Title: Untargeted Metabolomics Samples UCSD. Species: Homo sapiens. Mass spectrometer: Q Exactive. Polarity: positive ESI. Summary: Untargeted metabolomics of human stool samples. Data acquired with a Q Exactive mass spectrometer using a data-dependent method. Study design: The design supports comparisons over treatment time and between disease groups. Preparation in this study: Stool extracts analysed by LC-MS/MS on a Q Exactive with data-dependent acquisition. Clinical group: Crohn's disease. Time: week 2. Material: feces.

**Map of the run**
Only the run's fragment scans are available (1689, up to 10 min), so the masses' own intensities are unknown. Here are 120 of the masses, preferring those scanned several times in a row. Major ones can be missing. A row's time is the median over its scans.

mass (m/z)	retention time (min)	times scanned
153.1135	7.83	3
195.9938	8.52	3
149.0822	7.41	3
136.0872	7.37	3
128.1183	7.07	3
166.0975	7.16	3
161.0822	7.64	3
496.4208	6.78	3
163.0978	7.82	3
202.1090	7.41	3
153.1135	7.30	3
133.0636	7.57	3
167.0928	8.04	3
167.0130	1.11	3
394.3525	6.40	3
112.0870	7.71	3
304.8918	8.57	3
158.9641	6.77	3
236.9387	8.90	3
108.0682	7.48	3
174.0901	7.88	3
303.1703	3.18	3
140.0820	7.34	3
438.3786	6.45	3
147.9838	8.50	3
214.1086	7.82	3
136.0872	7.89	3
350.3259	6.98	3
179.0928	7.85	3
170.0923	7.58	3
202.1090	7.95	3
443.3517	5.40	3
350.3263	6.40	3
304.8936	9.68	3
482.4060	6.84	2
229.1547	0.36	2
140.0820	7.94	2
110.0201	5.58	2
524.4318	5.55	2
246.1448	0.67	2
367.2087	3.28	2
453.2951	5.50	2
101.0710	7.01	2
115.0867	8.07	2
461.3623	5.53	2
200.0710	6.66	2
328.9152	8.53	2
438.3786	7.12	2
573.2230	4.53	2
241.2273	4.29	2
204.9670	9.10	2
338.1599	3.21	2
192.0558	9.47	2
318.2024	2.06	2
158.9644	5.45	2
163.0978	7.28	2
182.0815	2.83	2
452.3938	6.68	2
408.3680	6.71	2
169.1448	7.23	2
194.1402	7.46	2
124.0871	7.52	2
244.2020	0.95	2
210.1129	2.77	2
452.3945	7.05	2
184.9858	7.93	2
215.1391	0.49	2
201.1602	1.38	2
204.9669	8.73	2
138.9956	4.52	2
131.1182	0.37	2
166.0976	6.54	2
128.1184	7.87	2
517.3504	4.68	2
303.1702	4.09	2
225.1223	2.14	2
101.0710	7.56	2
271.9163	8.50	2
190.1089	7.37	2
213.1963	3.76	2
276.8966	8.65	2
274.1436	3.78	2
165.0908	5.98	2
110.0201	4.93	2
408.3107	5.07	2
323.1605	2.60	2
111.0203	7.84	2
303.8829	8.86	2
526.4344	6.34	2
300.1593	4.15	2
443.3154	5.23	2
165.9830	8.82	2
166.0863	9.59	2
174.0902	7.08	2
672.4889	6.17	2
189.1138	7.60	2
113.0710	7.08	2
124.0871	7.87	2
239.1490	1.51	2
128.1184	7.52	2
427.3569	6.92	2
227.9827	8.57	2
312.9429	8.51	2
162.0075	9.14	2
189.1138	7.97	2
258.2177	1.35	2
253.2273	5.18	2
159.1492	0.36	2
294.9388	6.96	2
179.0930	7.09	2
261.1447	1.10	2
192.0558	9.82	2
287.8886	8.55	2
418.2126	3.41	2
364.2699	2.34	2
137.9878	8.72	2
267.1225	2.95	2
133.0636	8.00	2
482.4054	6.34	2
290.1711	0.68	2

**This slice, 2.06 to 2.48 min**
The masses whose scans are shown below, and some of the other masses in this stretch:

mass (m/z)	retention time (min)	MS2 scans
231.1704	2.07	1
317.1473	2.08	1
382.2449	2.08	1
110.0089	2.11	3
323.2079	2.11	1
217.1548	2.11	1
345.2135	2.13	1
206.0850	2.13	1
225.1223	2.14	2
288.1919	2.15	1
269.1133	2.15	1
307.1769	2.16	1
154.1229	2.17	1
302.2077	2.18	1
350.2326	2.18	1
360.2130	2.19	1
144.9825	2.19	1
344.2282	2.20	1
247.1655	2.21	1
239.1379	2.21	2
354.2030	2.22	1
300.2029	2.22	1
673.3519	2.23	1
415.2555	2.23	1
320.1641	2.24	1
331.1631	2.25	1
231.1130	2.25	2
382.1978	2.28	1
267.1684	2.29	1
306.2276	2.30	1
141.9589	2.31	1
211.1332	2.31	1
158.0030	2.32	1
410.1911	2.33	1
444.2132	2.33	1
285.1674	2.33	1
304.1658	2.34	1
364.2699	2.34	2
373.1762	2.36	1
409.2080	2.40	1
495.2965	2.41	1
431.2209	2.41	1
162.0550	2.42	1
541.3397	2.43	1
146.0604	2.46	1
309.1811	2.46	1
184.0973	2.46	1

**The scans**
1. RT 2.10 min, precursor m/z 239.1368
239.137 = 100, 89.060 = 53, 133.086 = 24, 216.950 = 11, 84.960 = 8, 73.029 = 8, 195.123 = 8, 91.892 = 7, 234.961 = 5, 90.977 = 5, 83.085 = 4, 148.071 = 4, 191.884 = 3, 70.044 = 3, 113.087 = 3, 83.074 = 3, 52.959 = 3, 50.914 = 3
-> C10H20N2NaO3+; most likely C10H20N2O3 as [M+Na]+. No structure assigned. Class: Carboxylic acids and derivatives. This ion alone may not settle the call.
Peak assignments:
239.137 C10H20N2NaO3+ precursor
133.086 C6H13O3+ (loss of C4H7N2Na)
89.060 C4H9O2+ (loss of C6H11N2NaO)
83.085 C6H11+ (loss of C4H9N2NaO3)
73.029 C3H5O2+ (loss of C7H15N2NaO)

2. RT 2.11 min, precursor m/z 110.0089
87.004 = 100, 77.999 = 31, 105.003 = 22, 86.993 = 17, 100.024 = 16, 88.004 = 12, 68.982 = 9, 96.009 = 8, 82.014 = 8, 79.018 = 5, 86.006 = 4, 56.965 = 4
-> Probably not a sample metabolite as such: magnesium adduct ion, MgC3H4NO2+.

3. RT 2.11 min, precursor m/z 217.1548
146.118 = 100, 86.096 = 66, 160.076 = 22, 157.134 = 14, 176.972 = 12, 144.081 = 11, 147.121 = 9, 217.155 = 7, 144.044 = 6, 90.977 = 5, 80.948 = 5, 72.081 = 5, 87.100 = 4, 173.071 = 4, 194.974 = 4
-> C10H21N2O3+; most likely C10H20N2O3 as [M+H]+. No structure assigned. Class: Carboxylic acids and derivatives. A better scan would help confirm this.
Peak assignments:
217.155 C10H21N2O3+ precursor
157.134 C8H17N2O+ (loss of C2H4O2)
146.118 C7H16NO2+ (loss of C3H5NO)
86.096 C5H12N+ (loss of C5H9NO3)
72.081 C4H10N+ (loss of C6H11NO3)

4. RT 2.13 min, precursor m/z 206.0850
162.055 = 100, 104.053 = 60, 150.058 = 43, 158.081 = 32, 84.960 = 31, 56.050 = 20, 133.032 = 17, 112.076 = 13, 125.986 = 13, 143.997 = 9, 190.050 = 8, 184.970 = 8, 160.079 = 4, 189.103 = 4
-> Ion formula probably C8H16NO3S+. Class: Carboxylic acids and derivatives.
Peak assignments:
160.079 C7H14NOS+ (loss of CH2O2)
158.081 C7H12NO3+ (loss of CH4S)
150.058 C5H12NO2S+ (loss of C3H4O)
133.032 C5H9O2S+ (loss of C3H7NO)
112.076 C6H10NO+ (loss of C2H6O2S)
104.053 C4H10NS+ (loss of C4H6O3)
56.050 C3H6N+ (loss of C5H10O3S)

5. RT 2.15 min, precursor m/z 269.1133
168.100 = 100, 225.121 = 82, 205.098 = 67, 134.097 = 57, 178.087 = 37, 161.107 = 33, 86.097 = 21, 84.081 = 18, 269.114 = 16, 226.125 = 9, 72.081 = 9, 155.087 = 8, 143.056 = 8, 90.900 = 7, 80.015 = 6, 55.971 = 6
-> C12H17N2O5+; most likely C12H16N2O5 as [M+H]+. No structure assigned. A better scan would help confirm this.
Peak assignments:
269.114 C12H17N2O5+ precursor
205.098 C11H13N2O2+ (loss of CH2O2 + H2O)
178.087 C10H12NO2+ (loss of C2H5NO3)
161.107 C10H13N2+ (loss of C2H4O5)
134.097 C9H12N+ (loss of C3H5NO5)
86.097 C5H12N+ (loss of C7H5NO5)
84.081 C5H10N+ (loss of C7H7NO5)
72.081 C4H10N+ (loss of C8H7NO5)

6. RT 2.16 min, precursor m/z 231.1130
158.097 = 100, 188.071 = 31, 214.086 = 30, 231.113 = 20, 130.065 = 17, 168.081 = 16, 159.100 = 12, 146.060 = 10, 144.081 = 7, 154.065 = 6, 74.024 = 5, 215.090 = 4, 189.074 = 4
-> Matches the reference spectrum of Tetrahydroharman-3-carboxylic acid. Formula C13H14N2O2, ion [M+H]+, structure CC1NC(C(=O)O)Cc2c1[nH]c1ccccc21. Regioisomers cannot be ruled out by MS2. Compound class: Harmala alkaloids.
Peak assignments:
231.113 C13H15N2O2+ precursor
214.086 C13H12NO2+ (loss of NH3)
188.071 C11H10NO2+ (loss of C2H5N)
168.081 C12H10N+ (loss of CH5NO2)
158.097 C11H12N+ (loss of C2H3NO2)
154.065 C11H8N+ (loss of C2H7NO2)
146.060 C9H8NO+ (loss of C4H7NO)
144.081 C10H10N+ (loss of C3H5NO2)
130.065 C9H8N+ indolylmethyl (quinolinium)
74.024 C2H4NO2+ (loss of C11H11N)

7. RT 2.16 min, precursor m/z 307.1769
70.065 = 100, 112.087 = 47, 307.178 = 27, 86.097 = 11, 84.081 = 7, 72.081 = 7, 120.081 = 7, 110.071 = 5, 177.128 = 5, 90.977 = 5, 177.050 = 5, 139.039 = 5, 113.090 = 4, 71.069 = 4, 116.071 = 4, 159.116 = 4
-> Low-mass fragments fit 120.081 C8H10N+, 112.087 C5H10N3+, 110.071 C5H8N3+, 86.097 C5H12N+, 84.081 C5H10N+, 72.081 C4H10N+, 70.065 C4H8N+. Commonly read as 70.065 (proline immonium), though other structures fit. Ranked ion formulas (unconfirmed): C15H23N4O3+, score 0.23.

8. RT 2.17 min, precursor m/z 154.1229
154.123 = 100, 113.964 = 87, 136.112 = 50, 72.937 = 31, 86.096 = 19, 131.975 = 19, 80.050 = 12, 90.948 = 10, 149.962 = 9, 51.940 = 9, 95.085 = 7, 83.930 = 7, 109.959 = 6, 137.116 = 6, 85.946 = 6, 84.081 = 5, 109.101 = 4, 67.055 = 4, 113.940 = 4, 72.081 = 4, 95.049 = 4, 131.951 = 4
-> C9H16NO+; most likely C9H15NO as [M+H]+. No structure assigned.

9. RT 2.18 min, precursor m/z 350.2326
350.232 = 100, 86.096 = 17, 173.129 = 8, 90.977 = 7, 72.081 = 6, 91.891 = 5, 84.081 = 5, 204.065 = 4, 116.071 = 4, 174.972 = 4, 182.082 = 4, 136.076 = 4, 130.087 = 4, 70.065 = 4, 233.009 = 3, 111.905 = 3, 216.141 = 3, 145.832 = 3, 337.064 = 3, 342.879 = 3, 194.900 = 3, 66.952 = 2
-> Ion formula probably C20H32NO4+.

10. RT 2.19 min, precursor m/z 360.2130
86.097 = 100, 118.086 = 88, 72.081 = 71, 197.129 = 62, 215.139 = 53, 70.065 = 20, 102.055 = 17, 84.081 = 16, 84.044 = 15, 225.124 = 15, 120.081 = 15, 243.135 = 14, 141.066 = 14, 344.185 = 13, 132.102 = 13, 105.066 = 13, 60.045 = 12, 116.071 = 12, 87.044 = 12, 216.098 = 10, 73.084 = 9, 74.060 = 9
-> [M+H]+ of C16H29N3O6; a weak lead is Glu-Ile-Val, CCC(C)C(NC(=O)C(N)CCC(=O)O)C(=O)NC(C(=O)O)C(C)C or something close to it. Class: Polypeptides.
Chance of each structure for C16H29N3O6 [M+H]+:
Glu-Ile-Val, CCC(C)C(NC(=O)C(N)CCC(=O)O)C(=O)NC(C(=O)O)C(C)C, p=0.34
Glu-Leu-Val, CC(C)CC(NC(=O)C(N)CCC(=O)O)C(=O)NC(C(=O)O)C(C)C, p=0.09
not listed, p=0.57
Peak assignments:
243.135 C11H19N2O4+ (loss of C5H11NO2)
225.124 C11H17N2O3+ (loss of C5H13NO3)
216.098 C8H14N3O4+ (loss of C8H16O2)
215.139 C10H19N2O3+ (loss of C6H11NO3)
197.129 C10H17N2O2+ (loss of C6H13NO4)
141.066 C6H9N2O2+
132.102 C6H14NO2+
120.081 C8H10N+
118.086 C5H12NO2+
116.071 C5H10NO2+
105.066 C3H9N2O2+
102.055 C4H8NO2+
87.044 C4H7O2+
86.097 C5H12N+
84.081 C5H10N+
84.044 C4H6NO+
74.060 C3H8NO+
72.081 C4H10N+
70.065 C4H8N+
60.045 C2H6NO+

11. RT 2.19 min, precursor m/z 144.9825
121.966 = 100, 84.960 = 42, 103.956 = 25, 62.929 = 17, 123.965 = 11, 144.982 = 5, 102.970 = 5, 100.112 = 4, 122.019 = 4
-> Reads as inorganic or metal-containing ion.

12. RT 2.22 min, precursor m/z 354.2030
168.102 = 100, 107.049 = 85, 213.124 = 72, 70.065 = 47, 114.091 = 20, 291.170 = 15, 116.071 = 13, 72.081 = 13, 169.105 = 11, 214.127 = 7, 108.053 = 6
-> C17H28N3O5+; most likely C17H27N3O5 as [M+H]+. No structure assigned. A better scan would help confirm this.
Chance of each structure for C17H27N3O5 [M+H]+:
CC(=O)NC(C(=O)N1CCCC1C(=O)N1CCCC1C(=O)O)C(C)C (in silico), p=0.12
not listed, p=0.88
Peak assignments:
291.170 C16H23N2O3+ (loss of CH5NO2)
213.124 C10H17N2O3+ (loss of C7H11NO2)
168.102 C9H14NO2+ (loss of C8H14N2O3)
116.071 C5H10NO2+
114.091 C6H12NO+
107.049 C7H7O+
72.081 C4H10N+
70.065 C4H8N+

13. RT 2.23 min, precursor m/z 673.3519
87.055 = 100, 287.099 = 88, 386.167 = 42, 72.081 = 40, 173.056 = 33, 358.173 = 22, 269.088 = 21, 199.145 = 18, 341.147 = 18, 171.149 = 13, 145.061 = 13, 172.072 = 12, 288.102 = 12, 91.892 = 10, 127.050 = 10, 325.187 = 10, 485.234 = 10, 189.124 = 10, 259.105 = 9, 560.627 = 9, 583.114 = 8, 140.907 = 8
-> C28H49N8O11+; most likely C28H48N8O11 as [M+H]+. No structure assigned. Class: Carboxylic acids and derivatives.
Peak assignments:
485.234 C20H33N6O8+ (loss of C8H16N2O3)
358.173 C14H24N5O6+
287.099 C10H15N4O6+
259.105 C10H11N8O+
199.145 C10H19N2O2+
189.124 C8H17N2O3+
173.056 C6H9N2O4+
172.072 C6H10N3O3+
171.149 C9H19N2O+
145.061 C5H9N2O3+
127.050 C5H7N2O2+
87.055 C3H7N2O+
72.081 C4H10N+

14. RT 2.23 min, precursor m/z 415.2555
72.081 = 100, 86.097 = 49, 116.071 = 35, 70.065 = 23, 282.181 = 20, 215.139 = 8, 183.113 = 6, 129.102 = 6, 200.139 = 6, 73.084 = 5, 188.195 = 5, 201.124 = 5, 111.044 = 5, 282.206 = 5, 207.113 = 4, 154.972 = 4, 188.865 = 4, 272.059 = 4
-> C19H35N4O6+; most likely C19H34N4O6 as [M+H]+. No structure assigned. Class: Polypeptides.
Chance of each structure for C19H34N4O6 [M+H]+:
CCC(C)C(N)C(=O)NC(CO)C(=O)NC(C(=O)N1CCCC1C(=O)O)C(C)C (in silico), p=0.16
not listed, p=0.84
Peak assignments:
282.206 C16H28NO3+ (loss of C3H7N3O3)
282.181 C14H24N3O3+ (loss of C5H11NO3)
215.139 C10H19N2O3+
207.113 C11H15N2O2+
201.124 C9H17N2O3+
200.139 C9H18N3O2+
183.113 C9H15N2O2+
129.102 C6H13N2O+
116.071 C5H10NO2+
111.044 C6H7O2+
86.097 C5H12N+
72.081 C4H10N+
70.065 C4H8N+

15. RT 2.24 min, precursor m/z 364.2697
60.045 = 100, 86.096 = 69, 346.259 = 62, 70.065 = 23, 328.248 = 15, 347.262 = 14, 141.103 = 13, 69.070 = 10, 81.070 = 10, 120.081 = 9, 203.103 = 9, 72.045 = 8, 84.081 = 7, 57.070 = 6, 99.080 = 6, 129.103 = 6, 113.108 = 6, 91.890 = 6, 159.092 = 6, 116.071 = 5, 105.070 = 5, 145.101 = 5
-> C18H38NO6+; most likely C18H37NO6 as [M+H]+. No structure assigned. Class: Pyrrolidines.
Chance of each structure for C18H37NO6 [M+H]+:
OCCCC(O)CCCCCCCCC(O)C1NC(CO)C(O)C1O, p=0.39
COC1NC(C(O)CCCCCCCCC(O)CCCO)C(O)C1O, p=0.12
OCCCCC(O)CCCCCCCC(O)C1NC(CO)C(O)C1O (in silico), p=0.03
not listed, p=0.46
Peak assignments:
346.259 C18H36NO5+ (loss of H2O)
328.248 C18H34NO4+ (loss of 2 H2O)
145.101 C11H13+
120.081 C8H10N+
116.071 C5H10NO2+
105.070 C8H9+
99.080 C6H11O+
86.096 C5H12N+
84.081 C5H10N+
81.070 C6H9+
72.045 C3H6NO+
70.065 C4H8N+
69.070 C5H9+
60.045 C2H6NO+
57.070 C4H9+

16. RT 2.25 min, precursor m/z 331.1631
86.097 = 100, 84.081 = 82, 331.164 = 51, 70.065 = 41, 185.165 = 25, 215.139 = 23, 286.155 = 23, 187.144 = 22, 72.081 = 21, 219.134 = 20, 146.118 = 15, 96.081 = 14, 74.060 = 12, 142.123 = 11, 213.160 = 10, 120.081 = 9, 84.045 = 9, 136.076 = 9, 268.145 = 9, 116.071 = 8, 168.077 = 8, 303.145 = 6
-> Ion formula probably C10H27N4O6S+. May be an in-source fragment.
Peak assignments:
331.164 C10H27N4O6S+ precursor
219.134 C9H19N2O4+
187.144 C9H19N2O2+
168.077 C7H10N3O2+
146.118 C7H16NO2+ (loss of C3H11N3O4S)
142.123 C8H16NO+
136.076 C8H10NO+
120.081 C8H10N+
116.071 C5H10NO2+
96.081 C6H10N+
86.097 C5H12N+
84.081 C5H10N+
84.045 C4H6NO+
74.060 C3H8NO+
72.081 C4H10N+
70.065 C4H8N+

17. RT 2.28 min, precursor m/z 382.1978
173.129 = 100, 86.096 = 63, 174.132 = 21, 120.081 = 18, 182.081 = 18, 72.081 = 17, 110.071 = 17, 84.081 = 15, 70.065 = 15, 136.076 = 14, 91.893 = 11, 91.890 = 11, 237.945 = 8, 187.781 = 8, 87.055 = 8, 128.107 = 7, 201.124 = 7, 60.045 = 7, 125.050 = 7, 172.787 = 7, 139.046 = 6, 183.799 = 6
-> C18H28N3O6+; most likely C18H27N3O6 as [M+H]+. No structure assigned. Class: Polypeptides.
Peak assignments:
201.124 C9H17N2O3+ (loss of C9H11NO3)
182.081 C9H12NO3+
173.129 C8H17N2O2+
136.076 C8H10NO+
128.107 C7H14NO+
120.081 C8H10N+
110.071 C5H8N3+
87.055 C3H7N2O+
86.096 C5H12N+
84.081 C5H10N+
72.081 C4H10N+
70.065 C4H8N+
60.045 C2H6NO+

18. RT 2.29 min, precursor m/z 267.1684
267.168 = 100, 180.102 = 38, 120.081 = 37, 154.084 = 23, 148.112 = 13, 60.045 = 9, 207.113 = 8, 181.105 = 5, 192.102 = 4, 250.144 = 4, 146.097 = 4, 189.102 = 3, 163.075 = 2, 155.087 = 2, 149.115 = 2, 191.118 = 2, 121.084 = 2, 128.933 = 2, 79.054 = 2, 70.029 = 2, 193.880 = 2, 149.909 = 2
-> C12H24N2NaO3+; most likely C12H24N2O3 as [M+Na]+. No structure assigned. Class: Carboxylic acids and derivatives.
Chance of each structure for C12H24N2O3 [M+Na]+:
Leucylleucine, CC(C)CC(N)C(=O)NC(CC(C)C)C(=O)O, p=0.14
H-Ile-Leu-OH, CCC(C)C(N)C(=O)NC(CC(C)C)C(=O)O, p=0.10
Isoleucylisoleucine, CCC(C)C(N)C(=O)NC(C(=O)O)C(C)CC, p=0.06
H-Leu-Ile-OH, CCC(C)C(NC(=O)C(N)CC(C)C)C(=O)O, p=0.03
not listed, p=0.67
Peak assignments:
267.168 C12H24N2NaO3+ precursor
180.102 C10H14NO2+
154.084 C6H13NNaO2+ (loss of C6H11NO)
148.112 C10H14N+
146.097 C10H12N+
120.081 C8H10N+
79.054 C6H7+
70.029 C3H4NO+ (loss of C9H20NNaO2)
60.045 C2H6NO+

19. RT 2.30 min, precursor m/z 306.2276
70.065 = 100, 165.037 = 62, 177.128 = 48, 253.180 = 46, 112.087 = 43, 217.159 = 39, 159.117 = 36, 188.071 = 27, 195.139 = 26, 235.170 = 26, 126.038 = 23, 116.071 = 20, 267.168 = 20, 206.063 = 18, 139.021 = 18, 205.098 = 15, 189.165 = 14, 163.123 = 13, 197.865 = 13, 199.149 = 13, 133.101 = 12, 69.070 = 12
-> Ion formula probably C15H32NO5+.
Peak assignments:
253.180 C15H25O3+ (loss of 2 H2O + NH3)
235.170 C15H23O2+
217.159 C15H21O+
195.139 C12H19O2+
189.165 C14H21+
177.128 C12H17O+
159.117 C12H15+
133.101 C10H13+
116.071 C5H10NO2+ (loss of C10H22O3)
70.065 C4H8N+
69.070 C5H9+

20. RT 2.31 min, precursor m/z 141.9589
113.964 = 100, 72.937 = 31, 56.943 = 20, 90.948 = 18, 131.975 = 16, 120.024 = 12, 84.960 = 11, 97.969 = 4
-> Reads as inorganic or metal-containing ion.

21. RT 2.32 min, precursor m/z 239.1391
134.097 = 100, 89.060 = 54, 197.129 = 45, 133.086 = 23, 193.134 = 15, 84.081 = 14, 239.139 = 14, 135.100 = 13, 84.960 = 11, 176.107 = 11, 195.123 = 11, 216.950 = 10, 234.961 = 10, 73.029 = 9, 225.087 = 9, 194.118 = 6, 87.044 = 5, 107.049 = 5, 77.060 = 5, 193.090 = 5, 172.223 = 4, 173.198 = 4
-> Ion formula probably C12H19N2O3+. Class: Carboxylic acids and derivatives.
Chance of each structure for C12H18N2O3 [M+H]+:
CC(=O)NC(CCCCn1cccc1)C(=O)O (in silico), p=0.17
not listed, p=0.83
Peak assignments:
239.139 C12H19N2O3+ precursor
197.129 C10H17N2O2+ (loss of C2H2O)
194.118 C11H16NO2+ (loss of CH3NO)
193.134 C11H17N2O+ (loss of CH2O2)
176.107 C11H14NO+ (loss of CH5NO2)
134.097 C9H12N+ (loss of C3H7NO3)
107.049 C7H7O+ (loss of C5H12N2O2)
87.044 C4H7O2+ (loss of C8H12N2O)
84.081 C5H10N+ (loss of C7H9NO3)
77.060 C3H9O2+ (loss of C9H10N2O)
73.029 C3H5O2+ (loss of C9H14N2O)

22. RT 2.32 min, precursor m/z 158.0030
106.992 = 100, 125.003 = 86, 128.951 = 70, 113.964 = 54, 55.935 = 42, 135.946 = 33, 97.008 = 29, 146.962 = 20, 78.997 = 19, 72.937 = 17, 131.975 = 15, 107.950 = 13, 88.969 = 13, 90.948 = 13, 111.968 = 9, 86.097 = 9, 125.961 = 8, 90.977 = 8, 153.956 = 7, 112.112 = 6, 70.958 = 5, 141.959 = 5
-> Probably not a sample metabolite as such: iron adduct ion, FeC5H10O2+. A better scan would help confirm this.

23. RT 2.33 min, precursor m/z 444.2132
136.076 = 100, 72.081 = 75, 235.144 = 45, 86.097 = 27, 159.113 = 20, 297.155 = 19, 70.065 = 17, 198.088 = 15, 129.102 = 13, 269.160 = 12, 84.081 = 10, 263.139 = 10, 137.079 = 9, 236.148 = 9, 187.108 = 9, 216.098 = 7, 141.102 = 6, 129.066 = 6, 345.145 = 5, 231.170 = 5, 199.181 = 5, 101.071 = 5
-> [M+H]+ of C23H29N3O6; a weak lead is Val-Tyr-Tyr, CC(C)C(N)C(=O)NC(Cc1ccc(O)cc1)C(=O)NC(Cc1ccc(O)cc1)C(=O)O or something close to it. Class: Polypeptides.
Peak assignments:
345.145 C18H21N2O5+ (loss of C5H9NO)
263.139 C14H19N2O3+ (loss of C9H11NO3)
235.144 C13H19N2O2+
231.170 C11H23N2O3+
216.098 C8H14N3O4+
199.181 C11H23N2O+
198.088 C8H12N3O3+
187.108 C8H15N2O3+
159.113 C7H15N2O2+
141.102 C7H13N2O+
136.076 C8H10NO+
129.102 C6H13N2O+
129.066 C5H9N2O2+
101.071 C4H9N2O+
86.097 C5H12N+
84.081 C5H10N+
72.081 C4H10N+
70.065 C4H8N+

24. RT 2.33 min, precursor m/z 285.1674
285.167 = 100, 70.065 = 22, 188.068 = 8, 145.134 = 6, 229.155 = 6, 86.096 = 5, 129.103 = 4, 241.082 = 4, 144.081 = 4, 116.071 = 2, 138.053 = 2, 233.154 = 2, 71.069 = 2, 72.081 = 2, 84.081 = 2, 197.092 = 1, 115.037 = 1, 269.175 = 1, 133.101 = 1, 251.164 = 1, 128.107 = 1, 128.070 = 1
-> Low-mass fragments fit 145.134 C7H17N2O+, 144.081 C10H10N+, 129.103 C6H13N2O+, 86.096 C5H12N+, 84.081 C5H10N+, 72.081 C4H10N+, 70.065 C4H8N+. Commonly read as 86.096 (leucine or isoleucine immonium), 70.065 (proline immonium), though other structures fit.

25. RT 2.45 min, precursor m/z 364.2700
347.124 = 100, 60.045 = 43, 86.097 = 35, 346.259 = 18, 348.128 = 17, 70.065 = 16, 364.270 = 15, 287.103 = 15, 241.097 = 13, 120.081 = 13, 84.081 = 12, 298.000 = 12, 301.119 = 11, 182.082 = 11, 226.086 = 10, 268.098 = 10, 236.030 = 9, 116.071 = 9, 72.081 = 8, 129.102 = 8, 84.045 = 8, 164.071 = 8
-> Neutral losses: H2O to 346.259. Low-mass fragments fit 129.102 C6H13N2O+, 120.081 C8H10N+, 116.071 C5H10NO2+, 86.097 C5H12N+, 84.081 C5H10N+, 84.045 C4H6NO+, 72.081 C4H10N+, 70.065 C4H8N+, 60.045 C2H6NO+. Commonly read as 86.097 (leucine or isoleucine immonium), 70.065 (proline immonium), though other structures fit.

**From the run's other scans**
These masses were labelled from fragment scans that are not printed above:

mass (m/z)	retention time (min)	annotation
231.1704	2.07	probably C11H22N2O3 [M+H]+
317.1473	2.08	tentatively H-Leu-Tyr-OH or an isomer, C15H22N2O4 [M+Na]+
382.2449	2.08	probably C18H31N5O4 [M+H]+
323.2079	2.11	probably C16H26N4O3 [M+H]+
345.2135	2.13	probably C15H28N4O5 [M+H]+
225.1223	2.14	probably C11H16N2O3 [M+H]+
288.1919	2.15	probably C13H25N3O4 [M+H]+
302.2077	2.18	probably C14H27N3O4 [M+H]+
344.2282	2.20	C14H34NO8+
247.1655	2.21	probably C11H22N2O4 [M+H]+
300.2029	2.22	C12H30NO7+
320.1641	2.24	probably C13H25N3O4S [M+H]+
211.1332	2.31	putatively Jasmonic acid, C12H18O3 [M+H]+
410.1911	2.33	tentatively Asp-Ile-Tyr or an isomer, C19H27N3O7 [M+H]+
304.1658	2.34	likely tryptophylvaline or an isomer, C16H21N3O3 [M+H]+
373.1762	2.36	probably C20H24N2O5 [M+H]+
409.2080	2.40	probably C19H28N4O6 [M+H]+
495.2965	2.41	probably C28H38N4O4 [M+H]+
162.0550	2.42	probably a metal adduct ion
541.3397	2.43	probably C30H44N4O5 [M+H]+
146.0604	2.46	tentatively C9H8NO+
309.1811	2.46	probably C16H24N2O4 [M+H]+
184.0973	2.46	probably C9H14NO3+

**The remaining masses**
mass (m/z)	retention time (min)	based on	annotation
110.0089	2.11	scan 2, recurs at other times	probably a magnesium adduct ion (perhaps background, or a peak's tail)
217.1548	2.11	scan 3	probably C10H20N2O3 [M+H]+
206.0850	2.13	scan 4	tentatively C8H16NO3S+
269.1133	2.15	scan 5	probably C12H16N2O5 [M+H]+
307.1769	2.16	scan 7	unknown
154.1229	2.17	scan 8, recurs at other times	probably C9H15NO [M+H]+ (perhaps background, or a peak's tail)
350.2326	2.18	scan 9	tentatively C20H32NO4+
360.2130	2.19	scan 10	tentatively Glu-Ile-Val or an isomer, C16H29N3O6 [M+H]+
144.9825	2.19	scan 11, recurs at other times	probably an inorganic or metal-containing ion (perhaps background, or a peak's tail)
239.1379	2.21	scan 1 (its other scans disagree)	probably C10H20N2O3 [M+Na]+
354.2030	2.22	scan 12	probably C17H27N3O5 [M+H]+
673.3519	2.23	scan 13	probably C28H48N8O11 [M+H]+
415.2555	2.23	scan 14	probably C19H34N4O6 [M+H]+
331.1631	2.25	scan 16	tentatively C10H27N4O6S+
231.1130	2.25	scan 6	putatively Tetrahydroharman-3-carboxylic acid, C13H14N2O2 [M+H]+
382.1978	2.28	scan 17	probably C18H27N3O6 [M+H]+
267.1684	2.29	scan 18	probably C12H24N2O3 [M+Na]+
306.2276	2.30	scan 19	tentatively C15H32NO5+
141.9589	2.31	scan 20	probably an inorganic or metal-containing ion
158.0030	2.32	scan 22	probably an iron adduct ion
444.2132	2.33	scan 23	tentatively Val-Tyr-Tyr or an isomer, C23H29N3O6 [M+H]+
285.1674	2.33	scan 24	unknown
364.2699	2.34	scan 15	probably C18H37NO6 [M+H]+
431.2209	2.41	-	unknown